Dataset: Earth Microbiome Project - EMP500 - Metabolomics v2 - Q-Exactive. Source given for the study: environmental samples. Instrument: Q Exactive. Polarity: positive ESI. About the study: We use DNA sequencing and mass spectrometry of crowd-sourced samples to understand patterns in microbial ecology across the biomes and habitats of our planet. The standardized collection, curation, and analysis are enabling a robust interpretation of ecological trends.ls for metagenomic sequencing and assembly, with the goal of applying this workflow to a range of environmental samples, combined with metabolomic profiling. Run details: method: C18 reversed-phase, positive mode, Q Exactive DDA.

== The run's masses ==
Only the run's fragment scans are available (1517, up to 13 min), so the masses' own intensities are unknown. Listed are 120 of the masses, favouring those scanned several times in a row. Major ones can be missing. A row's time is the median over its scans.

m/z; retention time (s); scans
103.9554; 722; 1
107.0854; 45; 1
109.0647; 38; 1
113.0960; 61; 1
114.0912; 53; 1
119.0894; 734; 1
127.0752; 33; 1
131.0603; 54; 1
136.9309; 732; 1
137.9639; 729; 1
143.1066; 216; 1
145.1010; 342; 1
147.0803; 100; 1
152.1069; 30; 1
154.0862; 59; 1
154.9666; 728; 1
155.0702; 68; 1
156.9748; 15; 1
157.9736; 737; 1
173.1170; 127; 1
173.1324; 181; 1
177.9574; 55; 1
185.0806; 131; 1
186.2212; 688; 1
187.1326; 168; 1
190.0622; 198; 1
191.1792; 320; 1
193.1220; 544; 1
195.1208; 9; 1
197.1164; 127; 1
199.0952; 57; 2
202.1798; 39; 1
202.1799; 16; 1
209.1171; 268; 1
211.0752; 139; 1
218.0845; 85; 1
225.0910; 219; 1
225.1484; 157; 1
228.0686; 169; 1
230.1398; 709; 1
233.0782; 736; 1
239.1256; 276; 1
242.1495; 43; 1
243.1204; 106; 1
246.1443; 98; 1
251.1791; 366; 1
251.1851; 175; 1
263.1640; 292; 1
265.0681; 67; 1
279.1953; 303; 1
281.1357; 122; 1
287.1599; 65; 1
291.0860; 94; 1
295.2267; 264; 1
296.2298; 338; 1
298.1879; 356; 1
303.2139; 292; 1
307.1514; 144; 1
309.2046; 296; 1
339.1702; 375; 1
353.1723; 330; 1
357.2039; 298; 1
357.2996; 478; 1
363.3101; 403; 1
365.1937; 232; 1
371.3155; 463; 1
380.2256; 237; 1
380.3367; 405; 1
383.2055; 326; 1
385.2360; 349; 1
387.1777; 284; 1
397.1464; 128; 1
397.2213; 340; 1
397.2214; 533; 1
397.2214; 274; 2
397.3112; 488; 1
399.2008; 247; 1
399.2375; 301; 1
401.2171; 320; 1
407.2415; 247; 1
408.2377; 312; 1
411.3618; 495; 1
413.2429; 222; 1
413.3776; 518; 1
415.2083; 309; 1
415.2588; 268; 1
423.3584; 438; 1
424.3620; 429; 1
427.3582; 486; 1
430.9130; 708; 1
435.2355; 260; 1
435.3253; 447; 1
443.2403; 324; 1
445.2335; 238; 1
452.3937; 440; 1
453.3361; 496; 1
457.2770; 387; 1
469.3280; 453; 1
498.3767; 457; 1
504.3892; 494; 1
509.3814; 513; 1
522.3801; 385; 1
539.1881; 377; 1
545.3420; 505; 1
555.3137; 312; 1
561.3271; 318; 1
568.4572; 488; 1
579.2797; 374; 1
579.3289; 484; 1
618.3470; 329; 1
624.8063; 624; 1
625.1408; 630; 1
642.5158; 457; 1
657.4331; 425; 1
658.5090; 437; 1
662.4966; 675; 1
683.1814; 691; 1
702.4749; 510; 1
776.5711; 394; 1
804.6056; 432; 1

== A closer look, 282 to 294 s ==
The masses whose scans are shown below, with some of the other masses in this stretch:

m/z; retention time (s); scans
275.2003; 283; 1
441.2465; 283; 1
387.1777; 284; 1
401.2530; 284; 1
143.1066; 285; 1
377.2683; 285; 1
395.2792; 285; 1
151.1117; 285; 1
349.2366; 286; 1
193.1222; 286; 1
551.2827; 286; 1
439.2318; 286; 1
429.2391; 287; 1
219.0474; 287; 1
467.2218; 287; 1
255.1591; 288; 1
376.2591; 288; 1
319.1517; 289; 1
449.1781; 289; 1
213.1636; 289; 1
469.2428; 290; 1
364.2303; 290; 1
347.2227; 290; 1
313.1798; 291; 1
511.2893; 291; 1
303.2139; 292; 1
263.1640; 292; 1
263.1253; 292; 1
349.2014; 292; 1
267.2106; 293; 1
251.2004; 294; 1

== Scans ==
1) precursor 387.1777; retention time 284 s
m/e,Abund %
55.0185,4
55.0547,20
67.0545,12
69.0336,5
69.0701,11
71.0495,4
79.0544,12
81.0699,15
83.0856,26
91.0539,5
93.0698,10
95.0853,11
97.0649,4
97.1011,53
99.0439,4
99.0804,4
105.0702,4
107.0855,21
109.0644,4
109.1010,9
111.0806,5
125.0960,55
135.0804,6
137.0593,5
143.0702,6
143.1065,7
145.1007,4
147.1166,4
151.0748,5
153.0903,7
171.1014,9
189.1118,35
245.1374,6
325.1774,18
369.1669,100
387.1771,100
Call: Ranked ion formulas (unconfirmed): C20H28NaO6+, score 0.78; C17H32KO7+, score 0.09. Top candidate: [M+Na]+ of C20H28O6. If C20H28NaO6+: assigned product ions: 369.1669 C20H26NaO5+, 325.1774 C19H26NaO3+, 245.1374 C12H21O5+, 189.1118 C9H17O4+, 171.1014 C9H15O3+, 153.0903 C9H13O2+, 151.0748 C9H11O2+, 147.1166 C11H15+, 145.1007 C11H13+, 143.1065 C8H15O2+, 143.0702 C7H11O3+, 137.0593 C8H9O2+, 135.0804 C9H11O+, 125.0960 C8H13O+, 111.0806 C7H11O+, 109.1010 C8H13+, 109.0644 C7H9O+, 107.0855 C8H11+, 105.0702 C8H9+, 99.0804 C6H11O+, 99.0439 C5H7O2+, 97.1011 C7H13+, 97.0649 C6H9O+, 95.0853 C7H11+, 93.0698 C7H9+, 91.0539 C7H7+, 83.0856 C6H11+, 81.0699 C6H9+, 79.0544 C6H7+, 71.0495 C4H7O+, 69.0701 C5H9+, 69.0336 C4H5O+, 67.0545 C5H7+, 55.0547 C4H7+. Losses from the precursor: H2O to 369.1669.

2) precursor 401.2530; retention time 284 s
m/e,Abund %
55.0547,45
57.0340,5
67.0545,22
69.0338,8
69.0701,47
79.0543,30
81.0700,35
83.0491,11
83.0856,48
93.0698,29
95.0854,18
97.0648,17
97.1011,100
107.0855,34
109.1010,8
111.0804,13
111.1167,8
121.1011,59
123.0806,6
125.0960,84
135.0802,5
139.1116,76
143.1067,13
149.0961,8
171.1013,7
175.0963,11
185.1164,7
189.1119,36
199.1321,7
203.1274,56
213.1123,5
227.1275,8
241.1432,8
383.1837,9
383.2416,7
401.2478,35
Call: Ion C21H37O7+, likely [M+H]+ of C21H36O7; structure open. This scan alone may not settle the call.
Peak formulas, by exact mass:
  55.0547 C4H7+
  57.0340 C3H5O+
  67.0545 C5H7+
  69.0338 C4H5O+
  69.0701 C5H9+
  79.0543 C6H7+
  81.0700 C6H9+
  83.0491 C5H7O+
  83.0856 C6H11+
  93.0698 C7H9+
  95.0854 C7H11+
  97.0648 C6H9O+
  97.1011 C7H13+
  107.0855 C8H11+
  109.1010 C8H13+
  111.0804 C7H11O+
  111.1167 C8H15+
  121.1011 C9H13+
  123.0806 C8H11O+
  125.0960 C8H13O+
  135.0802 C9H11O+
  139.1116 C9H15O+
  143.1067 C8H15O2+
  149.0961 C10H13O+
  171.1013 C9H15O3+
  175.0963 C8H15O4+
  185.1164 C10H17O3+
  189.1119 C9H17O4+
  199.1321 C11H19O3+
  203.1274 C10H19O4+ loss of C11H18O3
  213.1123 C11H17O4+ loss of C10H20O3
  227.1275 C12H19O4+ loss of C9H18O3
  241.1432 C13H21O4+ loss of C8H16O3
  383.2416 C21H35O6+ loss of H2O

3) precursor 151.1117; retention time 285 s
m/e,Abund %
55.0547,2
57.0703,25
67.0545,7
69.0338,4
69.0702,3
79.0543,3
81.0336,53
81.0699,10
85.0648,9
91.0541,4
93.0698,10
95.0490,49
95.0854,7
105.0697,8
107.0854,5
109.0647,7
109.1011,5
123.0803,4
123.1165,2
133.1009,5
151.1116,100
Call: Ion formula C10H15O+; adduct and structure open.
Peak formulas, by exact mass:
  57.0703 C4H9+ loss of C6H6O
  67.0545 C5H7+ loss of C5H8O
  69.0338 C4H5O+ loss of C6H10
  69.0702 C5H9+ loss of C5H6O
  79.0543 C6H7+ loss of C4H8O
  81.0336 C5H5O+ loss of C5H10
  81.0699 C6H9+ loss of C4H6O
  85.0648 C5H9O+ loss of C5H6
  91.0541 C7H7+ loss of C3H8O
  93.0698 C7H9+ loss of C3H6O
  95.0490 C6H7O+ loss of C4H8
  95.0854 C7H11+ loss of C3H4O
  105.0697 C8H9+ loss of C2H6O
  107.0854 C8H11+ loss of C2H4O
  109.0647 C7H9O+ loss of C3H6
  109.1011 C8H13+ loss of C2H2O
  123.0803 C8H11O+ loss of C2H4
  123.1165 C9H15+ loss of CO
  133.1009 C10H13+ loss of H2O
  151.1116 precursor

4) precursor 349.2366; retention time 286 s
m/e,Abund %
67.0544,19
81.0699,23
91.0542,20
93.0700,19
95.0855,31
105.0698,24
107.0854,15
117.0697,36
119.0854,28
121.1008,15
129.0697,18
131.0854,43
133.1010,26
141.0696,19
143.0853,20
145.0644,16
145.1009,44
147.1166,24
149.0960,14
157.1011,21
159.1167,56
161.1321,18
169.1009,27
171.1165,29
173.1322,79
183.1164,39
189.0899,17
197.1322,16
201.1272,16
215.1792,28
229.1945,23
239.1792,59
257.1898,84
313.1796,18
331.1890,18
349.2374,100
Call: Ion formula C21H33O4+; adduct and structure open.
Peak formulas, by exact mass:
  67.0544 C5H7+
  81.0699 C6H9+
  91.0542 C7H7+
  93.0700 C7H9+
  95.0855 C7H11+
  105.0698 C8H9+
  107.0854 C8H11+
  117.0697 C9H9+
  119.0854 C9H11+
  121.1008 C9H13+
  129.0697 C10H9+
  131.0854 C10H11+
  133.1010 C10H13+
  141.0696 C11H9+
  143.0853 C11H11+
  145.0644 C10H9O+
  145.1009 C11H13+
  147.1166 C11H15+
  149.0960 C10H13O+
  157.1011 C12H13+ loss of C9H20O4
  159.1167 C12H15+ loss of C9H18O4
  161.1321 C12H17+ loss of C9H16O4
  169.1009 C13H13+
  171.1165 C13H15+ loss of C8H18O4
  173.1322 C13H17+ loss of C8H16O4
  183.1164 C14H15+
  189.0899 C12H13O2+ loss of C9H20O2
  201.1272 C14H17O+ loss of C7H16O3
  215.1792 C16H23+ loss of C5H10O4
  229.1945 C17H25+ loss of C4H8O4
  239.1792 C18H23+
  257.1898 C18H25O+ loss of C3H8O3
  349.2374 precursor

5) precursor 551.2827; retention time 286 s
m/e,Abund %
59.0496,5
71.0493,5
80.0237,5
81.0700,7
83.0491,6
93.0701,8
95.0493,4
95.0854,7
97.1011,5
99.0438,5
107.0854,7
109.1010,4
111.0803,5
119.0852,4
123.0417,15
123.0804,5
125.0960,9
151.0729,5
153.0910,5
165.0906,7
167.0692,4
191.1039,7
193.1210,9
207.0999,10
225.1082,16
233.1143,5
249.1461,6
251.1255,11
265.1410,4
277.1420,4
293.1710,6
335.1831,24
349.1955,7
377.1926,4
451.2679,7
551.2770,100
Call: By mass alone: 153.0910 C9H13O2+, 125.0960 C8H13O+, 123.0804 C8H11O+, 119.0852 C9H11+, 111.0803 C7H11O+, 109.1010 C8H13+, 107.0854 C8H11+, 99.0438 C5H7O2+, 97.1011 C7H13+, 95.0854 C7H11+, 95.0493 C6H7O+, 93.0701 C7H9+, 83.0491 C5H7O+, 81.0700 C6H9+, 71.0493 C4H7O+, 59.0496 C3H7O+.

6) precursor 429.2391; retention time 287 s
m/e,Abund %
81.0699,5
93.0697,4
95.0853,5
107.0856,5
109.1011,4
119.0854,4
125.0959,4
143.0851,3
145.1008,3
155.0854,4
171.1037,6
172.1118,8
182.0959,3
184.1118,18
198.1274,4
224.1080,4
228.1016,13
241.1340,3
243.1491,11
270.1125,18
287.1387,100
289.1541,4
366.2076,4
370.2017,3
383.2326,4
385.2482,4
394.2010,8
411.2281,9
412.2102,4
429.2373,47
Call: Ion formula C24H33N2O5+; adduct and structure open.
Peak formulas, by exact mass:
  81.0699 C6H9+
  95.0853 C7H11+
  107.0856 C8H11+
  109.1011 C8H13+
  172.1118 C12H14N+
  184.1118 C13H14N+
  198.1274 C14H16N+
  228.1016 C14H14NO2+
  243.1491 C15H19N2O+ loss of C9H14O4
  270.1125 C16H16NO3+ loss of C8H17NO2
  287.1387 C16H19N2O3+ loss of C8H14O2
  394.2010 C24H28NO4+ loss of H2O + NH3
  411.2281 C24H31N2O4+ loss of H2O
  429.2373 precursor

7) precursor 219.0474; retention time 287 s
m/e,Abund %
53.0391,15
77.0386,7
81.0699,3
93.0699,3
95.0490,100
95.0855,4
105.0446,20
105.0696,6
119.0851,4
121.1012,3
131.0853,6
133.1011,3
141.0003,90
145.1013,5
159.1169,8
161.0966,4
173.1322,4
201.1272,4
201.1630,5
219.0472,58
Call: C12H10O2S, seen as [M+H]+; assigned to Diphenylsulfone, O=S(=O)(c1ccccc1)c1ccccc1. Likely class: Benzene and substituted derivatives.
Ranked candidates for C12H10O2S [M+H]+:
  Diphenylsulfone, O=S(=O)(c1ccccc1)c1ccccc1: 0.92
  something else: 0.08
Peak formulas, by exact mass:
  53.0391 C4H5+ loss of C8H6O2S
  77.0386 C6H5+ phenyl
  95.0490 C6H7O+ loss of C6H4OS
  105.0696 C8H9+ loss of C4H2O2S
  131.0853 C10H11+ loss of C2O2S
  141.0003 C6H5O2S+ (piece *S(=O)(=O)c1ccccc1)
  219.0472 precursor

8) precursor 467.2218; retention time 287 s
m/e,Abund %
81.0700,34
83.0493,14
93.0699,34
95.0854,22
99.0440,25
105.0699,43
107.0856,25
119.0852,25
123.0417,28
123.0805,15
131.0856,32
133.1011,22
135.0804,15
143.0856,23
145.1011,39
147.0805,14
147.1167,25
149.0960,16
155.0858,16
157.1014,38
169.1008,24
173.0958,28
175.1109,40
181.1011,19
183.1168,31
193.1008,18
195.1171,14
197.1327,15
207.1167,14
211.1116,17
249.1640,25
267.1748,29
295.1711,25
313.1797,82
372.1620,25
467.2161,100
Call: By mass alone: 169.1008 C13H13+, 157.1014 C12H13+, 155.0858 C12H11+, 149.0960 C10H13O+, 147.1167 C11H15+, 145.1011 C11H13+, 143.0856 C11H11+, 135.0804 C9H11O+, 133.1011 C10H13+, 131.0856 C10H11+, 123.0805 C8H11O+, 119.0852 C9H11+, 107.0856 C8H11+, 105.0699 C8H9+, 99.0440 C5H7O2+, 95.0854 C7H11+, 93.0699 C7H9+, 83.0493 C5H7O+, 81.0700 C6H9+.

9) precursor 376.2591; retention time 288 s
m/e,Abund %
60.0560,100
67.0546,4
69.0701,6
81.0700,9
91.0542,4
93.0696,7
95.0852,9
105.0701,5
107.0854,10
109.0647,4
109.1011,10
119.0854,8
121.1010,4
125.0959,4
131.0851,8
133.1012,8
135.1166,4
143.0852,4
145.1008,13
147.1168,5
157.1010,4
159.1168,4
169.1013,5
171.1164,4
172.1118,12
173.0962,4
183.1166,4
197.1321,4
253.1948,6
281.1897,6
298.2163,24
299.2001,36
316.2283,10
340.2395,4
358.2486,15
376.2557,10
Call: Best ion formula, uncertain: C21H34N3O3+. This spectrum alone may not be enough to confirm it.
Ranked candidates for C21H33N3O3 [M+H]+:
  CC(C)(C)C(=O)Nc1cc(NC(=O)C(C)(C)C)cc(NC(=O)C(C)(C)C)c1: 0.28
  CC(C)(C)C(=O)Nc1cccc(NC(=O)C(C)(C)C)c1NC(=O)C(C)(C)C: 0.05
  N-[3,5-bis(2-methylbutanoylamino)phenyl]-2-methylbutanamide, CCC(C)C(=O)Nc1cc(NC(=O)C(C)CC)cc(NC(=O)C(C)CC)c1: 0.04
  CC(C)(C)C(=O)Nc1ccc(NC(=O)C(C)(C)C)c(NC(=O)C(C)(C)C)c1: 0.03
  CC(C)CC(=O)Nc1cc(NC(=O)C(C)(C)C)cc(NC(=O)C(C)(C)C)c1: 0.03
  something else: 0.57
Peak formulas, by exact mass:
  69.0701 C5H9+
  81.0700 C6H9+
  91.0542 C7H7+
  93.0696 C7H9+
  95.0852 C7H11+
  105.0701 C8H9+
  107.0854 C8H11+
  109.1011 C8H13+
  119.0854 C9H11+
  121.1010 C9H13+
  131.0851 C10H11+
  133.1012 C10H13+
  145.1008 C11H13+
  147.1168 C11H15+
  157.1010 C12H13+
  169.1013 C13H13+
  172.1118 C12H14N+
  173.0962 C12H13O+
  197.1321 C15H17+ loss of C6H17N3O3
  253.1948 C19H25+ loss of C2H9N3O3
  281.1897 C20H25O+
  298.2163 C20H28NO+ loss of CH6N2O2
  299.2001 C20H27O2+ loss of CH7N3O
  358.2486 C21H32N3O2+ loss of H2O
  376.2557 precursor

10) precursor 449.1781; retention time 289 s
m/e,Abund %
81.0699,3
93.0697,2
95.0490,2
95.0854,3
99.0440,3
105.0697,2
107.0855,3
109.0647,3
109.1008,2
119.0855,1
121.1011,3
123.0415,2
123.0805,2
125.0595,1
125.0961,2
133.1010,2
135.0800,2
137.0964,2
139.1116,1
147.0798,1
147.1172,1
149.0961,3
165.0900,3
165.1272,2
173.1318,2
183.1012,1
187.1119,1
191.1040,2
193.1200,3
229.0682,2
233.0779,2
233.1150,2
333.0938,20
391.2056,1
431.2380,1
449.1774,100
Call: Best ion formula, uncertain: C21H30NaO9+. This scan alone may not settle the call.
Peak formulas, by exact mass:
  81.0699 C6H9+
  93.0697 C7H9+
  95.0490 C6H7O+
  95.0854 C7H11+
  99.0440 C5H7O2+
  105.0697 C8H9+
  107.0855 C8H11+
  109.0647 C7H9O+
  109.1008 C8H13+
  119.0855 C9H11+
  121.1011 C9H13+
  123.0415 C5H8NaO2+
  123.0805 C8H11O+
  125.0595 C7H9O2+
  125.0961 C8H13O+
  133.1010 C10H13+
  135.0800 C9H11O+
  137.0964 C9H13O+
  139.1116 C9H15O+
  147.0798 C10H11O+
  147.1172 C11H15+
  149.0961 C10H13O+
  165.0900 C10H13O2+
  165.1272 C11H17O+
  173.1318 C13H17+
  183.1012 C10H15O3+
  187.1119 C13H15O+
  191.1040 C10H16NaO2+
  193.1200 C10H18NaO2+
  229.0682 C8H14NaO6+
  233.0779 C11H14NaO4+
  233.1150 C12H18NaO3+
  333.0938 C15H18NaO7+ loss of C6H12O2
  449.1774 precursor

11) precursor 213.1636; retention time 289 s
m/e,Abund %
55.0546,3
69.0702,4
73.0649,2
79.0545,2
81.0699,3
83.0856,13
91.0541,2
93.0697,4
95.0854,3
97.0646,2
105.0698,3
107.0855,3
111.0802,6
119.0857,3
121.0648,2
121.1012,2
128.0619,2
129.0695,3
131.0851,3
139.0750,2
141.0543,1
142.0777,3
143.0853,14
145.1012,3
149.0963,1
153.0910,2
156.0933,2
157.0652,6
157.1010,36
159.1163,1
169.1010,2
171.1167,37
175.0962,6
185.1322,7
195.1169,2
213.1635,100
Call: Ion formula C16H21+; adduct and structure open.
Peak formulas, by exact mass:
  55.0546 C4H7+ loss of C12H14
  69.0702 C5H9+ loss of C11H12
  79.0545 C6H7+ loss of C10H14
  81.0699 C6H9+ loss of C10H12
  83.0856 C6H11+ loss of C10H10
  91.0541 C7H7+ loss of C9H14
  93.0697 C7H9+ loss of C9H12
  95.0854 C7H11+ loss of C9H10
  105.0698 C8H9+ loss of C8H12
  107.0855 C8H11+ loss of C8H10
  119.0857 C9H11+ loss of C7H10
  121.1012 C9H13+ loss of C7H8
  129.0695 C10H9+ loss of C6H12
  131.0851 C10H11+ loss of C6H10
  143.0853 C11H11+ loss of C5H10
  145.1012 C11H13+ loss of C5H8
  157.1010 C12H13+ loss of C4H8
  169.1010 C13H13+ loss of C3H8
  171.1167 C13H15+ loss of C3H6
  185.1322 C14H17+ loss of C2H4
  213.1635 precursor

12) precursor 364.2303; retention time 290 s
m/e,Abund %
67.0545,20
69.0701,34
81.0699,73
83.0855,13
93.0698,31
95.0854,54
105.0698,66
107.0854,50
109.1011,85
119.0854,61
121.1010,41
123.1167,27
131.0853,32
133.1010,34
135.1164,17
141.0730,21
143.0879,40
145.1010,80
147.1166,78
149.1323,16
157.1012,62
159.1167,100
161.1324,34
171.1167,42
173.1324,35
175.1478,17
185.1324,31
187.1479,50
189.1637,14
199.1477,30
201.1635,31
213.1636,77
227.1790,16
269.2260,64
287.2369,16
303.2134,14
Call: Best formula C21H33NO2S as [M+H]+; not identified further.
Peak formulas, by exact mass:
  67.0545 C5H7+
  69.0701 C5H9+
  81.0699 C6H9+
  83.0855 C6H11+
  93.0698 C7H9+
  95.0854 C7H11+
  105.0698 C8H9+
  107.0854 C8H11+
  109.1011 C8H13+
  119.0854 C9H11+
  121.1010 C9H13+
  123.1167 C9H15+
  131.0853 C10H11+
  133.1010 C10H13+
  135.1164 C10H15+
  141.0730 C8H13S+
  143.0879 C8H15S+
  145.1010 C11H13+
  147.1166 C11H15+
  149.1323 C11H17+
  157.1012 C12H13+
  159.1167 C12H15+
  161.1324 C12H17+
  171.1167 C13H15+ loss of C8H19NO2S
  173.1324 C13H17+ loss of C8H17NO2S
  175.1478 C13H19+ loss of C8H15NO2S
  185.1324 C14H17+ loss of C7H17NO2S
  187.1479 C14H19+ loss of C7H15NO2S
  189.1637 C14H21+ loss of C7H13NO2S
  199.1477 C15H19+ loss of C6H15NO2S
  201.1635 C15H21+ loss of C6H13NO2S
  213.1636 C16H21+ loss of C5H13NO2S
  227.1790 C17H23+ loss of C4H11NO2S
  269.2260 C20H29+ loss of CH5NO2S
  287.2369 C20H31O+ loss of CH3NOS
  303.2134 C20H31S+ loss of CH3NO2

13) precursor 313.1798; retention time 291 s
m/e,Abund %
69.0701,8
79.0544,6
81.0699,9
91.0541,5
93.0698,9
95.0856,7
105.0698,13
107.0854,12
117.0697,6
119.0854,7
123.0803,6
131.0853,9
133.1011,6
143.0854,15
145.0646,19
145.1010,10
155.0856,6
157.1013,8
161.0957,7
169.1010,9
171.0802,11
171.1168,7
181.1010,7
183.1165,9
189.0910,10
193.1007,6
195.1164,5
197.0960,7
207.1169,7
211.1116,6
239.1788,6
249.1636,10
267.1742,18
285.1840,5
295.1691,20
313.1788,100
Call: Ion formula C20H25O3+; adduct and structure open.
Peak formulas, by exact mass:
  69.0701 C5H9+
  79.0544 C6H7+
  81.0699 C6H9+
  91.0541 C7H7+
  93.0698 C7H9+
  95.0856 C7H11+
  105.0698 C8H9+
  107.0854 C8H11+
  117.0697 C9H9+ loss of C11H16O3
  119.0854 C9H11+ loss of C11H14O3
  123.0803 C8H11O+ loss of C12H14O2
  131.0853 C10H11+ loss of C10H14O3
  133.1011 C10H13+ loss of C10H12O3
  143.0854 C11H11+ loss of C9H14O3
  145.0646 C10H9O+ loss of C10H16O2
  145.1010 C11H13+ loss of C9H12O3
  155.0856 C12H11+ loss of C8H14O3
  157.1013 C12H13+ loss of C8H12O3
  161.0957 C11H13O+ loss of C9H12O2
  169.1010 C13H13+ loss of C7H12O3
  171.0802 C12H11O+ loss of C8H14O2
  171.1168 C13H15+ loss of C7H10O3
  181.1010 C14H13+ loss of C6H12O3
  183.1165 C14H15+ loss of C6H10O3
  189.0910 C12H13O2+ loss of C8H12O
  193.1007 C15H13+ loss of C5H12O3
  195.1164 C15H15+ loss of C5H10O3
  197.0960 C14H13O+ loss of C6H12O2
  207.1169 C16H15+ loss of C4H10O3
  211.1116 C15H15O+ loss of C5H10O2
  239.1788 C18H23+ loss of C2H2O3
  249.1636 C19H21+ loss of CH2O2 + H2O
  267.1742 C19H23O+ loss of CH2O2
  285.1840 C19H25O2+ loss of CO
  295.1691 C20H23O2+ loss of H2O
  313.1788 precursor

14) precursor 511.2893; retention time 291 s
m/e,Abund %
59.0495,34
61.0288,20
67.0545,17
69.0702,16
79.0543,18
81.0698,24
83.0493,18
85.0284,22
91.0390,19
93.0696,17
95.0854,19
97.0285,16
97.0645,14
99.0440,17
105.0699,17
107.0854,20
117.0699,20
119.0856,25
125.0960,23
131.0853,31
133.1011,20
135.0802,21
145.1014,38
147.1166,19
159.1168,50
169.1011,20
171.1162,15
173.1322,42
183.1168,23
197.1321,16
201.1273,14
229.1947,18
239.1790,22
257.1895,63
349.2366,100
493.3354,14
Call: A weak lead: MGMG 18:5, C27H42O9, [M+H]+.
Peak formulas, by exact mass:
  59.0495 C3H7O+
  61.0288 C2H5O2+
  67.0545 C5H7+
  69.0702 C5H9+
  79.0543 C6H7+
  81.0698 C6H9+
  83.0493 C5H7O+
  85.0284 C4H5O2+
  91.0390 C3H7O3+
  93.0696 C7H9+
  95.0854 C7H11+
  97.0285 C5H5O2+
  97.0645 C6H9O+
  99.0440 C5H7O2+
  105.0699 C8H9+
  107.0854 C8H11+
  117.0699 C9H9+
  119.0856 C9H11+
  125.0960 C8H13O+
  131.0853 C10H11+
  133.1011 C10H13+
  135.0802 C9H11O+
  145.1014 C11H13+
  147.1166 C11H15+
  159.1168 C12H15+
  169.1011 C13H13+
  171.1162 C13H15+
  173.1322 C13H17+
  183.1168 C14H15+
  197.1321 C15H17+
  201.1273 C14H17O+
  229.1947 C17H25+
  239.1790 C18H23+
  257.1895 C18H25O+
  349.2366 C21H33O4+ loss of C6H10O5

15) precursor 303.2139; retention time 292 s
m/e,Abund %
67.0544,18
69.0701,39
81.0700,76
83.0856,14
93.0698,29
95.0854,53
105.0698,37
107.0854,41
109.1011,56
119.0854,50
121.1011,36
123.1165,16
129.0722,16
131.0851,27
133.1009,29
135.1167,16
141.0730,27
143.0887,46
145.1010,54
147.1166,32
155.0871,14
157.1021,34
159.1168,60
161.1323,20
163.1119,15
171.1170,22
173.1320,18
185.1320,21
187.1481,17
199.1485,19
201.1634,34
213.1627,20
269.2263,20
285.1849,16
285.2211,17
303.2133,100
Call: Ranked ion formulas (unconfirmed): C20H31S+, score 0.88. If C20H31S+: fragment formulas: 269.2263 C20H29+, 213.1627 C16H21+, 201.1634 C15H21+, 199.1485 C15H19+, 187.1481 C14H19+, 185.1320 C14H17+, 173.1320 C13H17+, 171.1170 C13H15+, 161.1323 C12H17+, 159.1168 C12H15+, 147.1166 C11H15+, 145.1010 C11H13+, 143.0887 C8H15S+, 141.0730 C8H13S+, 135.1167 C10H15+, 133.1009 C10H13+, 131.0851 C10H11+, 129.0722 C7H13S+, 123.1165 C9H15+, 121.1011 C9H13+, 119.0854 C9H11+, 109.1011 C8H13+, 107.0854 C8H11+, 105.0698 C8H9+, 95.0854 C7H11+, 93.0698 C7H9+, 83.0856 C6H11+, 81.0700 C6H9+, 69.0701 C5H9+, 67.0544 C5H7+. Losses from the precursor: H2S to 269.2263.

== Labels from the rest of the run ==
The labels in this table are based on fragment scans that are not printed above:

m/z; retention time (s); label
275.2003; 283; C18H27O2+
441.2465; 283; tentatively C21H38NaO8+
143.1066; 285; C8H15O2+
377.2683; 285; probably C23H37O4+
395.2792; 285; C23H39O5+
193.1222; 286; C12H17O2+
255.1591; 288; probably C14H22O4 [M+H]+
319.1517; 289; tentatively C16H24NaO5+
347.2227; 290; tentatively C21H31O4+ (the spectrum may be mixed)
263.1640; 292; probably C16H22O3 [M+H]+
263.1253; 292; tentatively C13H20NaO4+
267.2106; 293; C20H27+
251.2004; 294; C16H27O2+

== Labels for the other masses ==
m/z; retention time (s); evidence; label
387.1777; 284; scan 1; unknown
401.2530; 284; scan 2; probably C21H36O7 [M+H]+
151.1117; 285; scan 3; C10H15O+
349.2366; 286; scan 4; C21H33O4+
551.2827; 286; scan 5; unknown
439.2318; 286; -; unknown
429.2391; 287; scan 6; C24H33N2O5+
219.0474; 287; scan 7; Diphenylsulfone, C12H10O2S [M+H]+, usually a lab contaminant
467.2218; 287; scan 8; unknown
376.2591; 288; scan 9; tentatively C21H34N3O3+
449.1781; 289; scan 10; tentatively C21H30NaO9+
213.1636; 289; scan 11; C16H21+
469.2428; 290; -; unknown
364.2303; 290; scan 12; probably C21H33NO2S [M+H]+
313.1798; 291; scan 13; C20H25O3+
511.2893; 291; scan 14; tentatively MGMG 18:5, C27H42O9 [M+H]+
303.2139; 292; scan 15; unknown
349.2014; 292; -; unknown